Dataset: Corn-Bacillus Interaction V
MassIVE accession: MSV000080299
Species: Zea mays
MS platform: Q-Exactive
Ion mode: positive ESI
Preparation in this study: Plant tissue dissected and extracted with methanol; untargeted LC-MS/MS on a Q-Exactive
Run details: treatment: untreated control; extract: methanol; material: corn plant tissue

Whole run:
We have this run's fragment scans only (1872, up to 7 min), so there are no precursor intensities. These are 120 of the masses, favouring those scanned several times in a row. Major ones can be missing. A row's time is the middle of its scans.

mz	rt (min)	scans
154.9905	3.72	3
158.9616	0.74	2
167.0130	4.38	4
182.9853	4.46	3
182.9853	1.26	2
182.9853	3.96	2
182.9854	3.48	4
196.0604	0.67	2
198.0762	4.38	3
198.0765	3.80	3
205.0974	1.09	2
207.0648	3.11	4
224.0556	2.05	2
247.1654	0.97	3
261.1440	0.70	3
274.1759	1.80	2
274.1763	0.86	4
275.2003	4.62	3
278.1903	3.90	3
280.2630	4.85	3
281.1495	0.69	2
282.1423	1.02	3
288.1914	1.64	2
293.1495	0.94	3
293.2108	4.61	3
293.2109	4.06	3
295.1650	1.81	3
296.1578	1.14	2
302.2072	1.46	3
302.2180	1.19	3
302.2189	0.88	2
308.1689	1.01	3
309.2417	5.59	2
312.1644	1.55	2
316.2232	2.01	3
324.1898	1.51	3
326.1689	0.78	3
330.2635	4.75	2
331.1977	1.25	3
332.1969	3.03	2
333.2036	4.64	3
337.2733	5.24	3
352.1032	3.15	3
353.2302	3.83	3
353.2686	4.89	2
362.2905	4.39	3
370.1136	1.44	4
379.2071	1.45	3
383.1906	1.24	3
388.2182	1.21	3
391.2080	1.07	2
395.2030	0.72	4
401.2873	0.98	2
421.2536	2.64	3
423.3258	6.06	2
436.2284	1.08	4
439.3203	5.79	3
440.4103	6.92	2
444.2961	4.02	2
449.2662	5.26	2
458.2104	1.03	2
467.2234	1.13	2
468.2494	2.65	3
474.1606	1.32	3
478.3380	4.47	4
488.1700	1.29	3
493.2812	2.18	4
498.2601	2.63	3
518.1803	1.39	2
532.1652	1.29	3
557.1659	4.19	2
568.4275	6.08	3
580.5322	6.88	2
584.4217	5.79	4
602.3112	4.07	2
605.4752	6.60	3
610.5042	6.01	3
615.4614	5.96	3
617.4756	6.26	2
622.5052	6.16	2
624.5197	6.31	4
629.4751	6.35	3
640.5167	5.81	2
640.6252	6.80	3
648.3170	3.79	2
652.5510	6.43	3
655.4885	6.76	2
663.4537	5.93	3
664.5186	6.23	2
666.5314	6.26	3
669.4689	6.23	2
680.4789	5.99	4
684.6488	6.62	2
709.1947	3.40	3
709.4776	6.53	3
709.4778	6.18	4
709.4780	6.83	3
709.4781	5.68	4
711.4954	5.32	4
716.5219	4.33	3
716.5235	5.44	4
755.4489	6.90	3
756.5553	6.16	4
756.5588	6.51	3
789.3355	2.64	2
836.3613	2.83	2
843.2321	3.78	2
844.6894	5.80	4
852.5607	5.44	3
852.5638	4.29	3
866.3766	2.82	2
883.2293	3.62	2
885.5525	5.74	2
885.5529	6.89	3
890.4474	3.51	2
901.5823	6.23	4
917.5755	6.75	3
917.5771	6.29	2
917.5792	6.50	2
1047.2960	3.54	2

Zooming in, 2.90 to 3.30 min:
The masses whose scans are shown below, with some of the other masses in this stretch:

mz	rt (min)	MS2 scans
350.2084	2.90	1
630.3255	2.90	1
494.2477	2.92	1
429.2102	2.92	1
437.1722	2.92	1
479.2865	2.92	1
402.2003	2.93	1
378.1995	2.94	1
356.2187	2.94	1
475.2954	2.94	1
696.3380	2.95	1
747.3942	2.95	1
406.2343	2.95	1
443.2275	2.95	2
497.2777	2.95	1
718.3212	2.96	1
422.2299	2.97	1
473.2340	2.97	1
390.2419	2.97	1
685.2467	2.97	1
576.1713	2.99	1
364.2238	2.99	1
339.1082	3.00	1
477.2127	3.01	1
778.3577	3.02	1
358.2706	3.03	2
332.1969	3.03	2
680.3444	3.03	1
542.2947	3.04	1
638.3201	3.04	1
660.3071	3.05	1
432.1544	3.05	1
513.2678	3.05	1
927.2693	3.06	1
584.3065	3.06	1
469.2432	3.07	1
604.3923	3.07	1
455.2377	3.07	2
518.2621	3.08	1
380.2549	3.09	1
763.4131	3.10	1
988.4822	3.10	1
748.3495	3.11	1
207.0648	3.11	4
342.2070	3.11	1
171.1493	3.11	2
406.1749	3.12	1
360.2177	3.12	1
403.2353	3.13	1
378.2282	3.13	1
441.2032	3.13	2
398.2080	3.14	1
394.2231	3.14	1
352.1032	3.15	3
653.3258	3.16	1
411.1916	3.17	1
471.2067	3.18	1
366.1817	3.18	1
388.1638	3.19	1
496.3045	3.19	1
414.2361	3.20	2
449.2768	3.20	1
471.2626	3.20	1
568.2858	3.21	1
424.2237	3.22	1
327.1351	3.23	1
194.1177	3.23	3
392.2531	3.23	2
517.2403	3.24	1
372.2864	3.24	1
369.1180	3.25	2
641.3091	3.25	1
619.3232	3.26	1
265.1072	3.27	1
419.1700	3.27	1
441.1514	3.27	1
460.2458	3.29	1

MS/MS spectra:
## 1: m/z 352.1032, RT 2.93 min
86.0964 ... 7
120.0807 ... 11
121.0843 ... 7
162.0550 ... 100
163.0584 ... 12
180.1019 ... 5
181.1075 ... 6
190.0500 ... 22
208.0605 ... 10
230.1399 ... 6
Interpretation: Neutral losses: C6H10O5 to 190.0500. By mass alone: 120.0807 C8H10N+, 86.0964 C5H12N+.

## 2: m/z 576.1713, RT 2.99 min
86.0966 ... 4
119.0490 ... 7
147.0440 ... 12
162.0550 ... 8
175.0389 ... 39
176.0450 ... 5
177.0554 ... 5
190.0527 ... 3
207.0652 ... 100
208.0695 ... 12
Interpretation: The ion is C27H30NO13+. Confidence 0.97.
Annotated peaks:
  207.0652: C11H11O4+
  177.0554: C10H9O3+
  175.0389: C10H7O3+
  162.0550: C9H8NO2+
  147.0440: C9H7O2+
  119.0490: C8H7O+
  86.0966: C5H12N+

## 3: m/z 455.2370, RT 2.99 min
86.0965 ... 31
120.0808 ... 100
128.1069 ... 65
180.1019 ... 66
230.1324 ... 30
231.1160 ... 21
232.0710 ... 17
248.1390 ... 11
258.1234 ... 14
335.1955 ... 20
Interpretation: Tentative composition C22H35N2O8+. This scan alone may not settle the call. Confidence 0.74.
Annotated peaks:
  335.1955: C18H27N2O4+
  231.1160: C18H15+
  180.1019: C10H14NO2+
  128.1069: C7H14NO+
  120.0808: C8H10N+
  86.0965: C5H12N+

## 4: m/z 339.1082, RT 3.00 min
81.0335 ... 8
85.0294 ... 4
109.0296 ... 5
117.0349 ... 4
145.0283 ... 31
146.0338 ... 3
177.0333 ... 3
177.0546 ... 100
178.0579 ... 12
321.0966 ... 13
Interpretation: Tentatively HY-N2723, COc1cc(C=CC(=O)OCC2OC(O)C(O)C(O)C2O)ccc1O or a related isomer (C16H20O9, [M+H-H2O]+). Confidence 0.51. Likely class: Cinnamic acids and derivatives.
Annotated peaks:
  321.0966: C16H17O7+ (loss of H2O)
  177.0546: C10H9O3+
  145.0283: C9H5O2+
  81.0335: C5H5O+
Chance of each structure for C16H20O9 [M+H-H2O]+:
  HY-N2723, COc1cc(C=CC(=O)OCC2OC(O)C(O)C(O)C2O)ccc1O, p=0.19
  Feruloyl Hexoside, COc1cc(C=CC(=O)OC2OC(CO)C(O)C(O)C2O)ccc1O, p=0.14
  not listed, p=0.67

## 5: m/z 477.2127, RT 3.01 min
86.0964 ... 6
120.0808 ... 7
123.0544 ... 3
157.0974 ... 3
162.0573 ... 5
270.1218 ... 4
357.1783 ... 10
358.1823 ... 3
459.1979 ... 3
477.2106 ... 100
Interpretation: By mass alone: 120.0808 C8H10N+, 86.0964 C5H12N+.

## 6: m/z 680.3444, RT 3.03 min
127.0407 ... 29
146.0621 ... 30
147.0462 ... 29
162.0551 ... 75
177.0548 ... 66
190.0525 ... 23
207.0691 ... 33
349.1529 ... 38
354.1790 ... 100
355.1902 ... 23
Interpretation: Not annotated.

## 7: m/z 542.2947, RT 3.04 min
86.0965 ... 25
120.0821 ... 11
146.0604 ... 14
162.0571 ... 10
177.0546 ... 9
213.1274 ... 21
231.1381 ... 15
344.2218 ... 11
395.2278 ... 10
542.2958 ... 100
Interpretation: By mass alone: 86.0965 C5H12N+.

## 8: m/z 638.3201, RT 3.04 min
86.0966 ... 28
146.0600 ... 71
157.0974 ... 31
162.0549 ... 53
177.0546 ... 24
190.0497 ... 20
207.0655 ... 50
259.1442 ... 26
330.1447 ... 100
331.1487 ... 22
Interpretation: By mass alone: 86.0966 C5H12N+.

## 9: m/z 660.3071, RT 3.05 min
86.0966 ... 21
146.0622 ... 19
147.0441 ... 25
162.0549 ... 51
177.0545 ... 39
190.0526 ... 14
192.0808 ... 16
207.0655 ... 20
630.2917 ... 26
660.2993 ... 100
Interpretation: By mass alone: 86.0966 C5H12N+.

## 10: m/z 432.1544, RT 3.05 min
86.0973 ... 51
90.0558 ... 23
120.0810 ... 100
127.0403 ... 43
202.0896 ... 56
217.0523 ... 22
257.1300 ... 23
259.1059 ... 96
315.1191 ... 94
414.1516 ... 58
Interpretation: By mass alone: 120.0810 C8H10N+, 90.0558 C3H8NO2+, 86.0973 C5H12N+.

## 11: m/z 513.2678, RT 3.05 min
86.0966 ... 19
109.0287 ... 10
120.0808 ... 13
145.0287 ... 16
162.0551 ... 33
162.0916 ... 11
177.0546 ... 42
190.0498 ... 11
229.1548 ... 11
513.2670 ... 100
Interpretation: By mass alone: 120.0808 C8H10N+, 109.0287 C6H5O2+, 86.0966 C5H12N+.

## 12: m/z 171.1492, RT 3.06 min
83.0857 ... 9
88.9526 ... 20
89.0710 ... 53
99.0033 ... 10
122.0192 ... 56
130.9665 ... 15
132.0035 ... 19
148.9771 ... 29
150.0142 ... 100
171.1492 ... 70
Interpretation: Tentative composition C9H19N2O+. This spectrum alone may not be enough to confirm it. Much of the strong signal is not assigned to this ion.

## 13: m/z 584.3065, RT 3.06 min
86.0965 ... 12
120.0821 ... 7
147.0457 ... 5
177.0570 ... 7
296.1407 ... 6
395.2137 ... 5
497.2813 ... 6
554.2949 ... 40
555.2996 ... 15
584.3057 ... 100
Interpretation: Tentative composition C29H46NO11+. Another ion of the same compound would help confirm this. Confidence 0.63.
Annotated peaks:
  584.3057: C29H46NO11+ precursor
  554.2949: C28H44NO10+ (loss of CH2O)
  296.1407: C19H20O3+•
  177.0570: C13H7N+•
  86.0965: C5H12N+

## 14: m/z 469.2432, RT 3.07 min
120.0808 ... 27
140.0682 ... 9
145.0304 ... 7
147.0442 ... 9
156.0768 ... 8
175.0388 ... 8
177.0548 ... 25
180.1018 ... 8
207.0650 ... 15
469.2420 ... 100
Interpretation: By mass alone: 120.0808 C8H10N+.

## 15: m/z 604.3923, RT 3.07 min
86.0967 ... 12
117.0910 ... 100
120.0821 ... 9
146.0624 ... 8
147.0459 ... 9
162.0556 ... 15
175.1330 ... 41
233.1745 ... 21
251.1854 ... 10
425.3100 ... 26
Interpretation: Likely formula C27H54O13 ([M+NH4]+, ion C27H58NO13+). Confidence 0.75.
Annotated peaks:
  425.3100: C21H45O8+
  251.1854: C12H27O5+
  233.1745: C12H25O4+
  175.1330: C9H19O3+
  162.0556: C9H8NO2+
  117.0910: C6H13O2+

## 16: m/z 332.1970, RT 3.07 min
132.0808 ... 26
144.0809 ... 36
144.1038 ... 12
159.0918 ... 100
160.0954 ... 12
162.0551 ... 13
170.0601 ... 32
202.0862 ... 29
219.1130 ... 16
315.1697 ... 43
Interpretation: The ion is C18H26N3O3+. Confidence 1.00. Likely class: Carboxylic acids and derivatives.
Annotated peaks:
  315.1697: C18H23N2O3+ (loss of NH3)
  219.1130: C12H15N2O2+
  202.0862: C12H12NO2+
  170.0601: C11H8NO+
  162.0551: C9H8NO2+
  159.0918: C10H11N2+
  144.0809: C10H10N+
  132.0808: C9H10N+

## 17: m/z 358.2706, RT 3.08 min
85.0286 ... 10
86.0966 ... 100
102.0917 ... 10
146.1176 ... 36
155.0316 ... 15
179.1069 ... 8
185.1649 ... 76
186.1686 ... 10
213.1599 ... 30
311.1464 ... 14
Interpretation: Likely formula C18H35N3O4 ([M+H]+, ion C18H36N3O4+). Confidence 0.81. Likely class: Polypeptides.
Annotated peaks:
  213.1599: C11H21N2O2+
  185.1649: C10H21N2O+
  179.1069: C11H15O2+
  146.1176: C7H16NO2+
  102.0917: C5H12NO+
  86.0966: C5H12N+
  85.0286: C4H5O2+

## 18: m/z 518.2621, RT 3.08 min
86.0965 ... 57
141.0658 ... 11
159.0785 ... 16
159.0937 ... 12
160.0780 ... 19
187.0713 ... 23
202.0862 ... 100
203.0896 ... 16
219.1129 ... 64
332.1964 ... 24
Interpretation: Tentative composition C25H36N5O7+. Confidence 0.81.
Annotated peaks:
  332.1964: C18H26N3O3+
  219.1129: C12H15N2O2+
  202.0862: C12H12NO2+
  187.0713: C7H11N2O4+
  159.0785: C9H9N3+•
  141.0658: C6H9N2O2+
  86.0965: C5H12N+

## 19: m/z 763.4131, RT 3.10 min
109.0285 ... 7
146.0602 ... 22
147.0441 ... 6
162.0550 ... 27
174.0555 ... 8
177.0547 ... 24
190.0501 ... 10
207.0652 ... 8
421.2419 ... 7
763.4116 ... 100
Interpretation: No annotation.

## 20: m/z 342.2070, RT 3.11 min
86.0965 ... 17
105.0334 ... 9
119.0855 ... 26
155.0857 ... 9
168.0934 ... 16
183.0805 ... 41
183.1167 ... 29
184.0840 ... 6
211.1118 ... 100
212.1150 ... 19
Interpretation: Tentative composition C21H28NO3+. Confidence 0.67.
Annotated peaks:
  211.1118: C15H15O+
  183.1167: C14H15+
  183.0805: C13H11O+
  168.0934: C13H12+•
  155.0857: C12H11+
  119.0855: C9H11+
  105.0334: C7H5O+
  86.0965: C5H12N+

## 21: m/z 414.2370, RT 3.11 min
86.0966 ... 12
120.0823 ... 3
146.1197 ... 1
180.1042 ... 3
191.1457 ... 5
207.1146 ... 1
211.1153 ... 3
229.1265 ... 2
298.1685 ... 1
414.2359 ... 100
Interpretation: Tentative composition C21H33N3NaO4+. Another ion of the same compound would help confirm this.

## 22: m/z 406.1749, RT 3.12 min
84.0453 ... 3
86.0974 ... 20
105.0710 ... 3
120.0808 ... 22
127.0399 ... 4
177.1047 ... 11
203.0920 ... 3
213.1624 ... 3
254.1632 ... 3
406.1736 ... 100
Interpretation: By mass alone: 127.0399 C6H7O3+, 120.0808 C8H10N+, 86.0974 C5H12N+, 84.0453 C4H6NO+.

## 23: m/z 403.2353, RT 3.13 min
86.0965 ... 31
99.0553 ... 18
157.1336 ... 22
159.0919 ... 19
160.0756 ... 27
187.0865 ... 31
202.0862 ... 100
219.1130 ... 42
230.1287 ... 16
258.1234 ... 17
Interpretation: By mass alone: 159.0919 C10H11N2+, 99.0553 C4H7N2O+, 86.0965 C5H12N+.

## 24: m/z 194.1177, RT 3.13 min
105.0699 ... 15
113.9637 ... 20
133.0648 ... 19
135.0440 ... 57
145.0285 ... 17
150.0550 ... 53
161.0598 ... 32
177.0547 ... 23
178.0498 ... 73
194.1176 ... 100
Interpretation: Tentative composition C11H16NO2+.

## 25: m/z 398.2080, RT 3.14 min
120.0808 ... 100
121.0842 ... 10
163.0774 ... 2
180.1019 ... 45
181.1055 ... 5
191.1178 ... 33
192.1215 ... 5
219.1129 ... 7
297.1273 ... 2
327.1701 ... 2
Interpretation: Likely formula C22H27N3O4 ([M+H]+, ion C22H28N3O4+). Confidence 1.00.
Annotated peaks:
  219.1129: C12H15N2O2+
  191.1178: C11H15N2O+
  180.1019: C10H14NO2+
  120.0808: C8H10N+
Chance of each structure for C22H27N3O4 [M+H]+:
  COC(=O)C(Cc1ccccc1)NC(=O)C(Cc1ccccc1)NC(=O)C(C)N (in silico), p=0.16
  COC(=O)C(Cc1ccccc1)NC(=O)C(C)NC(=O)C(N)Cc1ccccc1 (in silico), p=0.05
  not listed, p=0.79

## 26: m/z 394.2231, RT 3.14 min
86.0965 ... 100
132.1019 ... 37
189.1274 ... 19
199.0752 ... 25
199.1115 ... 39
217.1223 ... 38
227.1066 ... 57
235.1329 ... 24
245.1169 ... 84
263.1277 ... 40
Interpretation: Likely formula C21H31NO6 ([M+H]+, ion C21H32NO6+). Confidence 0.85.
Annotated peaks:
  263.1277: C15H19O4+
  245.1169: C15H17O3+
  235.1329: C14H19O3+
  217.1223: C14H17O2+
  199.1115: C14H15O+
  199.0752: C13H11O2+
  189.1274: C13H17O+
  132.1019: C6H14NO2+
  86.0965: C5H12N+

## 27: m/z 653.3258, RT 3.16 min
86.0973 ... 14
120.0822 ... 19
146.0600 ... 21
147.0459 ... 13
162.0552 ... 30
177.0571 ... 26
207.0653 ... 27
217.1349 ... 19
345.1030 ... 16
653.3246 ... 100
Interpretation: By mass alone: 86.0973 C5H12N+.

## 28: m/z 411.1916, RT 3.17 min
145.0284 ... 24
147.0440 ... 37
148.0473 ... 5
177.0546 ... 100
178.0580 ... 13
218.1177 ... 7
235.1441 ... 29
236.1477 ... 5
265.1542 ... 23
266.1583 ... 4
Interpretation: Likely COc1cc(C=CC(=O)NCCCCNC(=O)C=Cc2ccc(O)cc2)ccc1O (C23H26N2O5, [M+H]+). Confidence 0.71. Likely class: Cinnamic acids and derivatives.
Annotated peaks:
  265.1542: C14H21N2O3+
  235.1441: C13H19N2O2+ (piece *NCCCCNC(=O)C=Cc1ccc(O)cc1)
  218.1177: C13H16NO2+ (piece *CCCCNC(=O)C=Cc1ccc(O)cc1)
  177.0546: C10H9O3+ feruloyl acylium
  147.0440: C9H7O2+ coumaroyl acylium
  145.0284: C9H5O2+
Chance of each structure for C23H26N2O5 [M+H]+:
  COc1cc(C=CC(=O)NCCCCNC(=O)C=Cc2ccc(O)cc2)ccc1O, p=0.71
  Coumaroyl feruloylputrescine, COc1cc(C=CC(=O)N(CCCCN)C(=O)C=Cc2ccc(O)cc2)ccc1O, p=0.04
  not listed, p=0.25

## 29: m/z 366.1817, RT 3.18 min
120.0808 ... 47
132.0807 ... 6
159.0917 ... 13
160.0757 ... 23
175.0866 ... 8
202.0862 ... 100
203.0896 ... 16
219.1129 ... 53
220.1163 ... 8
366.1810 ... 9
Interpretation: [M+H]+ of C21H23N3O3; probably COC(=O)C(Cc1c[nH]c2ccccc12)NC(=O)C(N)Cc1ccccc1 or a near isomer. Confidence 0.75. Likely class: Carboxylic acids and derivatives.
Annotated peaks:
  366.1810: C21H24N3O3+ precursor
  219.1129: C12H15N2O2+
  202.0862: C12H12NO2+
  175.0866: C10H11N2O+
  160.0757: C10H10NO+
  159.0917: C10H11N2+
  132.0807: C9H10N+
  120.0808: C8H10N+

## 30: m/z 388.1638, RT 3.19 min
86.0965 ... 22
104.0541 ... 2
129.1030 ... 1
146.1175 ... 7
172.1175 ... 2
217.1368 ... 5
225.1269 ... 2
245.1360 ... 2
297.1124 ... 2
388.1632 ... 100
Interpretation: Comes out with scan 29, and together they fit one molecule, C21H23N3O3, as [M+H]+ there and [M+Na]+ here. [M+Na]+ of C21H23N3O3; probably COC(=O)C(Cc1c[nH]c2ccccc12)NC(=O)C(N)Cc1ccccc1 or a near isomer. Another ion of the same compound would help confirm this. Confidence 0.70.
Annotated peaks:
  388.1632: C21H23N3NaO3+ precursor
  225.1269: C16H17O+
  146.1175: C7H16NO2+
  129.1030: C6H13N2O+
  86.0965: C5H12N+

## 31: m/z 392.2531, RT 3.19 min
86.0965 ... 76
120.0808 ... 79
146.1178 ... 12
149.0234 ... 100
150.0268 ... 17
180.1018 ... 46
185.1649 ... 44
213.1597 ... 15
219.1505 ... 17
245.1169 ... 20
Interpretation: Likely formula C21H33N3O4 ([M+H]+, ion C21H34N3O4+). Confidence 0.98. Likely class: Polypeptides.
Annotated peaks:
  245.1169: C15H17O3+
  219.1505: C13H19N2O+
  213.1597: C11H21N2O2+
  185.1649: C10H21N2O+
  180.1018: C10H14NO2+
  149.0234: C8H5O3+
  146.1178: C7H16NO2+
  120.0808: C8H10N+
  86.0965: C5H12N+
Chance of each structure for C21H33N3O4 [M+H]+:
  COC(=O)C(Cc1ccccc1)NC(=O)C(NC(=O)C(N)CC(C)C)C(C)C (in silico), p=0.11
  not listed, p=0.89

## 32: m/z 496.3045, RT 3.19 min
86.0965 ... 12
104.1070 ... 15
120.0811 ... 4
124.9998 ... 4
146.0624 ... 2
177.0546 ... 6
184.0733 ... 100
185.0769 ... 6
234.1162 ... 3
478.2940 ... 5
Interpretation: [M+H]+ of PC 15:0, C23H46NO8P. Confidence 0.92.
Annotated peaks:
  478.2940: C23H45NO7P+ (loss of H2O)
  184.0733: C5H15NO4P+
  177.0546: C10H9O3+
  124.9998: C2H6O4P+
  120.0811: C8H10N+
  104.1070: C5H14NO+
  86.0965: C5H12N+

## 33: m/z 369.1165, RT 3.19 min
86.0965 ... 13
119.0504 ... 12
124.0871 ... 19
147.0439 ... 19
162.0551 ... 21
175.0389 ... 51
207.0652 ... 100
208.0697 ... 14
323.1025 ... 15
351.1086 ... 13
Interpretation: Neutral losses: C6H10O5 to 207.0652. By mass alone: 86.0965 C5H12N+.

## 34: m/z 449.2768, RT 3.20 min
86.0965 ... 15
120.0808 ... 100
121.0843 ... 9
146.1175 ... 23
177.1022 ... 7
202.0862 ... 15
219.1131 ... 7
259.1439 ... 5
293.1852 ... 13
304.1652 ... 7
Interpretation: Tentative composition C23H37N4O5+. Confidence 0.58.
Annotated peaks:
  304.1652: C16H22N3O3+
  293.1852: C16H25N2O3+
  259.1439: C15H19N2O2+
  219.1131: C12H15N2O2+
  202.0862: C12H12NO2+
  177.1022: C10H13N2O+
  146.1175: C7H16NO2+
  120.0808: C8H10N+
  86.0965: C5H12N+

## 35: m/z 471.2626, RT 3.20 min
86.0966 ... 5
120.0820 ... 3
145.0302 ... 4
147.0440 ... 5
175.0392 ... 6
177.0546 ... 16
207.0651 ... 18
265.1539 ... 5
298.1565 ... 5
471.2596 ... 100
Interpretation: By mass alone: 86.0966 C5H12N+.

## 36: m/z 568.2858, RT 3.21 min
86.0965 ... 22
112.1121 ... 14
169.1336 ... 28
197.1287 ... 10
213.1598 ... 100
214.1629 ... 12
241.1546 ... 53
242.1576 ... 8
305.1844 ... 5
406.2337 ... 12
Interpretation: Tentative composition C27H42N3O10+. Confidence 0.59.
Annotated peaks:
  406.2337: C21H32N3O5+
  305.1844: C17H25N2O3+
  241.1546: C12H21N2O3+
  213.1598: C11H21N2O2+
  197.1287: C10H17N2O2+
  169.1336: C9H17N2O+
  112.1121: C7H14N+
  86.0965: C5H12N+

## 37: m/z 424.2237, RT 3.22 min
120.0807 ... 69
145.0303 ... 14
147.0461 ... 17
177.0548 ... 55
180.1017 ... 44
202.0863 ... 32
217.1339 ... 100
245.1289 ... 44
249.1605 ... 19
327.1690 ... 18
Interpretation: Likely formula C24H29N3O4 ([M+H]+, ion C24H30N3O4+). Confidence 0.82.
Annotated peaks:
  327.1690: C19H23N2O3+ (loss of C5H7NO)
  249.1605: C14H21N2O2+
  245.1289: C14H17N2O2+
  217.1339: C13H17N2O+
  202.0863: C12H12NO2+
  180.1017: C10H14NO2+
  177.0548: C10H9O3+
  120.0807: C8H10N+

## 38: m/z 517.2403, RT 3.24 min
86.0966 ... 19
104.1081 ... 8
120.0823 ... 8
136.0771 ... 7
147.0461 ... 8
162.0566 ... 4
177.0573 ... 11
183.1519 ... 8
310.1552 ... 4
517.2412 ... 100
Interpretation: By mass alone: 86.0966 C5H12N+.

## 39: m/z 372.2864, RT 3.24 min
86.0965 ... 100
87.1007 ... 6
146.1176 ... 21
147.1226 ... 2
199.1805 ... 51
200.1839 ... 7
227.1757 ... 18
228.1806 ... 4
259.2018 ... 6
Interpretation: Likely formula C19H37N3O4 ([M+H]+, ion C19H38N3O4+). Confidence 0.99.
Annotated peaks:
  259.2018: C13H27N2O3+
  227.1757: C12H23N2O2+
  199.1805: C11H23N2O+
  146.1176: C7H16NO2+
  86.0965: C5H12N+

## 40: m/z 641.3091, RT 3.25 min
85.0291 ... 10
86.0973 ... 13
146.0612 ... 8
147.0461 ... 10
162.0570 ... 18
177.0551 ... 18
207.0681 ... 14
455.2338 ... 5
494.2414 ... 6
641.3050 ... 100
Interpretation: By mass alone: 86.0973 C5H12N+, 85.0291 C4H5O2+.

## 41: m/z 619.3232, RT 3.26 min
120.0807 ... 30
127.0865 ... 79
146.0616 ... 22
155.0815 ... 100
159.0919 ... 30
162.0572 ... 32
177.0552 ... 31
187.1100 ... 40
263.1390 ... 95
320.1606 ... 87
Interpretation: Tentative composition C33H43N6O6+. Confidence 0.59.
Annotated peaks:
  320.1606: C16H22N3O4+
  263.1390: C14H19N2O3+
  187.1100: C11H13N3+•
  177.0552: C10H9O3+
  159.0919: C10H11N2+
  155.0815: C7H11N2O2+
  127.0865: C6H11N2O+
  120.0807: C8H10N+

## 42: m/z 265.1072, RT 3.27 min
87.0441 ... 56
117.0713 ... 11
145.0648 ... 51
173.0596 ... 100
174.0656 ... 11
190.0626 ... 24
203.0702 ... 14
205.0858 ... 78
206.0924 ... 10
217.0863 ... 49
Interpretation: The ion is C14H17O5+. Confidence 1.00.
Annotated peaks:
  217.0863: C13H13O3+ (loss of CH4O2)
  205.0858: C12H13O3+ (loss of C2H4O2)
  203.0702: C12H11O3+ (loss of C2H6O2)
  190.0626: C11H10O3+•
  173.0596: C11H9O2+ (loss of C3H8O3)
  145.0648: C10H9O+
  87.0441: C4H7O2+

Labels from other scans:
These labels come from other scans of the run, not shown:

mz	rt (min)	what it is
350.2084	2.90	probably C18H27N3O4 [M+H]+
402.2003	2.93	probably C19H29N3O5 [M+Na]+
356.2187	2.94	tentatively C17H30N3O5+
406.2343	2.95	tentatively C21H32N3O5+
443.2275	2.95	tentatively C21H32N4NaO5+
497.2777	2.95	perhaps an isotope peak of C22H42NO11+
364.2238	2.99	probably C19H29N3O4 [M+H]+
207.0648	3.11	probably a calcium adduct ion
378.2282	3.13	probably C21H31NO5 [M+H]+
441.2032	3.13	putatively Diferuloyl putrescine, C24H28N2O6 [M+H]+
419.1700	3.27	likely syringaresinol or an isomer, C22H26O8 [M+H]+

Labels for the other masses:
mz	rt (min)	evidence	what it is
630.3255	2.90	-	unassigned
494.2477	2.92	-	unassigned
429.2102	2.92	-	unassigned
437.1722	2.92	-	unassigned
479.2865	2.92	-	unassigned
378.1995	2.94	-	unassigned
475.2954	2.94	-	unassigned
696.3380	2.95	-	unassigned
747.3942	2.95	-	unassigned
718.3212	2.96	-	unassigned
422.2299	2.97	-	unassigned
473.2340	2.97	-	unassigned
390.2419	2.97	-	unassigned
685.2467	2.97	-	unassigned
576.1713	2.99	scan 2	C27H30NO13+
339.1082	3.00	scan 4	tentatively HY-N2723 or an isomer, C16H20O9 [M+H-H2O]+
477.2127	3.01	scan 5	unassigned
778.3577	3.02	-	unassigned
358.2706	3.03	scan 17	probably C18H35N3O4 [M+H]+
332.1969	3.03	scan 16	C18H26N3O3+
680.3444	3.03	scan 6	unassigned
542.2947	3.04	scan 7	unassigned
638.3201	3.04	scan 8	unassigned
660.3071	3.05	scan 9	unassigned
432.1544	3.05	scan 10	unassigned
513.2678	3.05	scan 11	unassigned
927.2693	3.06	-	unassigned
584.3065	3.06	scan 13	tentatively C29H46NO11+
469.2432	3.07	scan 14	unassigned
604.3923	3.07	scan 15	probably C27H54O13 [M+NH4]+
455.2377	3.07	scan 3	tentatively C22H35N2O8+
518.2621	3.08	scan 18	tentatively C25H36N5O7+
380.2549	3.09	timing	probably [M+Na]+ of the molecule that gives 358.2706 (C18H35N3O4)
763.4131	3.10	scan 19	unassigned
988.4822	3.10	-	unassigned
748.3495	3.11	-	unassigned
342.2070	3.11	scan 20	tentatively C21H28NO3+
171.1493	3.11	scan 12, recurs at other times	tentatively C9H19N2O+ (the spectrum may be mixed) (perhaps background, or a peak's tail)
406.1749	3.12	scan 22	unassigned
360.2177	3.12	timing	probably [M+H-H2O]+ of the molecule that gives 378.2282 (C21H31NO5)
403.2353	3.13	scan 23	unassigned
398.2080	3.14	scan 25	probably C22H27N3O4 [M+H]+
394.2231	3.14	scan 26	probably C21H31NO6 [M+H]+
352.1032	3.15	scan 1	unassigned
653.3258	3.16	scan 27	unassigned
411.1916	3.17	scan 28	likely COc1cc(C=CC(=O)NCCCCNC(=O)C=Cc2ccc(O)cc2)ccc1O, C23H26N2O5 [M+H]+
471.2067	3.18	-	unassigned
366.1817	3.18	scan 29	likely COC(=O)C(Cc1c[nH]c2ccccc12)NC(=O)C(N)Cc1ccccc1 or an isomer, C21H23N3O3 [M+H]+
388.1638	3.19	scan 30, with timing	probably [M+Na]+ of the molecule that gives 366.1817 (C21H23N3O3)
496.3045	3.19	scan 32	PC 15:0, C23H46NO8P [M+H]+
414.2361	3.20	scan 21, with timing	probably [M+Na]+ of the molecule that gives 392.2531 (C21H33N3O4)
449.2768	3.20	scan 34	tentatively C23H37N4O5+
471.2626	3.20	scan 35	unassigned
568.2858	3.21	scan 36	tentatively C27H42N3O10+
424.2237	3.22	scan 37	probably C24H29N3O4 [M+H]+
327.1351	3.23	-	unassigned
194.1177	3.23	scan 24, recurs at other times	tentatively C11H16NO2+ (perhaps background, or a peak's tail)
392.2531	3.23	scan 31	probably C21H33N3O4 [M+H]+
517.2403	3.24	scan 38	unassigned
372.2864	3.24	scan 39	probably C19H37N3O4 [M+H]+
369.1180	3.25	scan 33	unassigned
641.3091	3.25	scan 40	unassigned
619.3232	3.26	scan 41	tentatively C33H43N6O6+
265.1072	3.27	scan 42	C14H17O5+
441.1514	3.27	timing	probably [M+Na]+ of the molecule that gives 419.1700 (likely syringaresinol or an isomer)
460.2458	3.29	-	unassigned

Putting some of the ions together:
- At 3.03 min, 2 masses probably come from one molecule, C18H35N3O4: 358.2706 [M+H]+ and 380.2549 [M+Na]+.
- At 3.13 min, 2 masses probably come from one molecule, C21H31NO5: 378.2282 [M+H]+ and 360.2177 [M+H-H2O]+.
- At 3.18 min, 2 masses probably come from one molecule, likely COC(=O)C(Cc1c[nH]c2ccccc12)NC(=O)C(N)Cc1ccccc1 or an isomer (C21H23N3O3): 366.1817 [M+H]+ and 388.1638 [M+Na]+.
- At 3.23 min, 2 masses probably come from one molecule, C21H33N3O4: 392.2531 [M+H]+ and 414.2361 [M+Na]+.
- At 3.27 min, 2 masses probably come from one molecule, likely syringaresinol or an isomer (C22H26O8): 419.1700 [M+H]+ and 441.1514 [M+Na]+.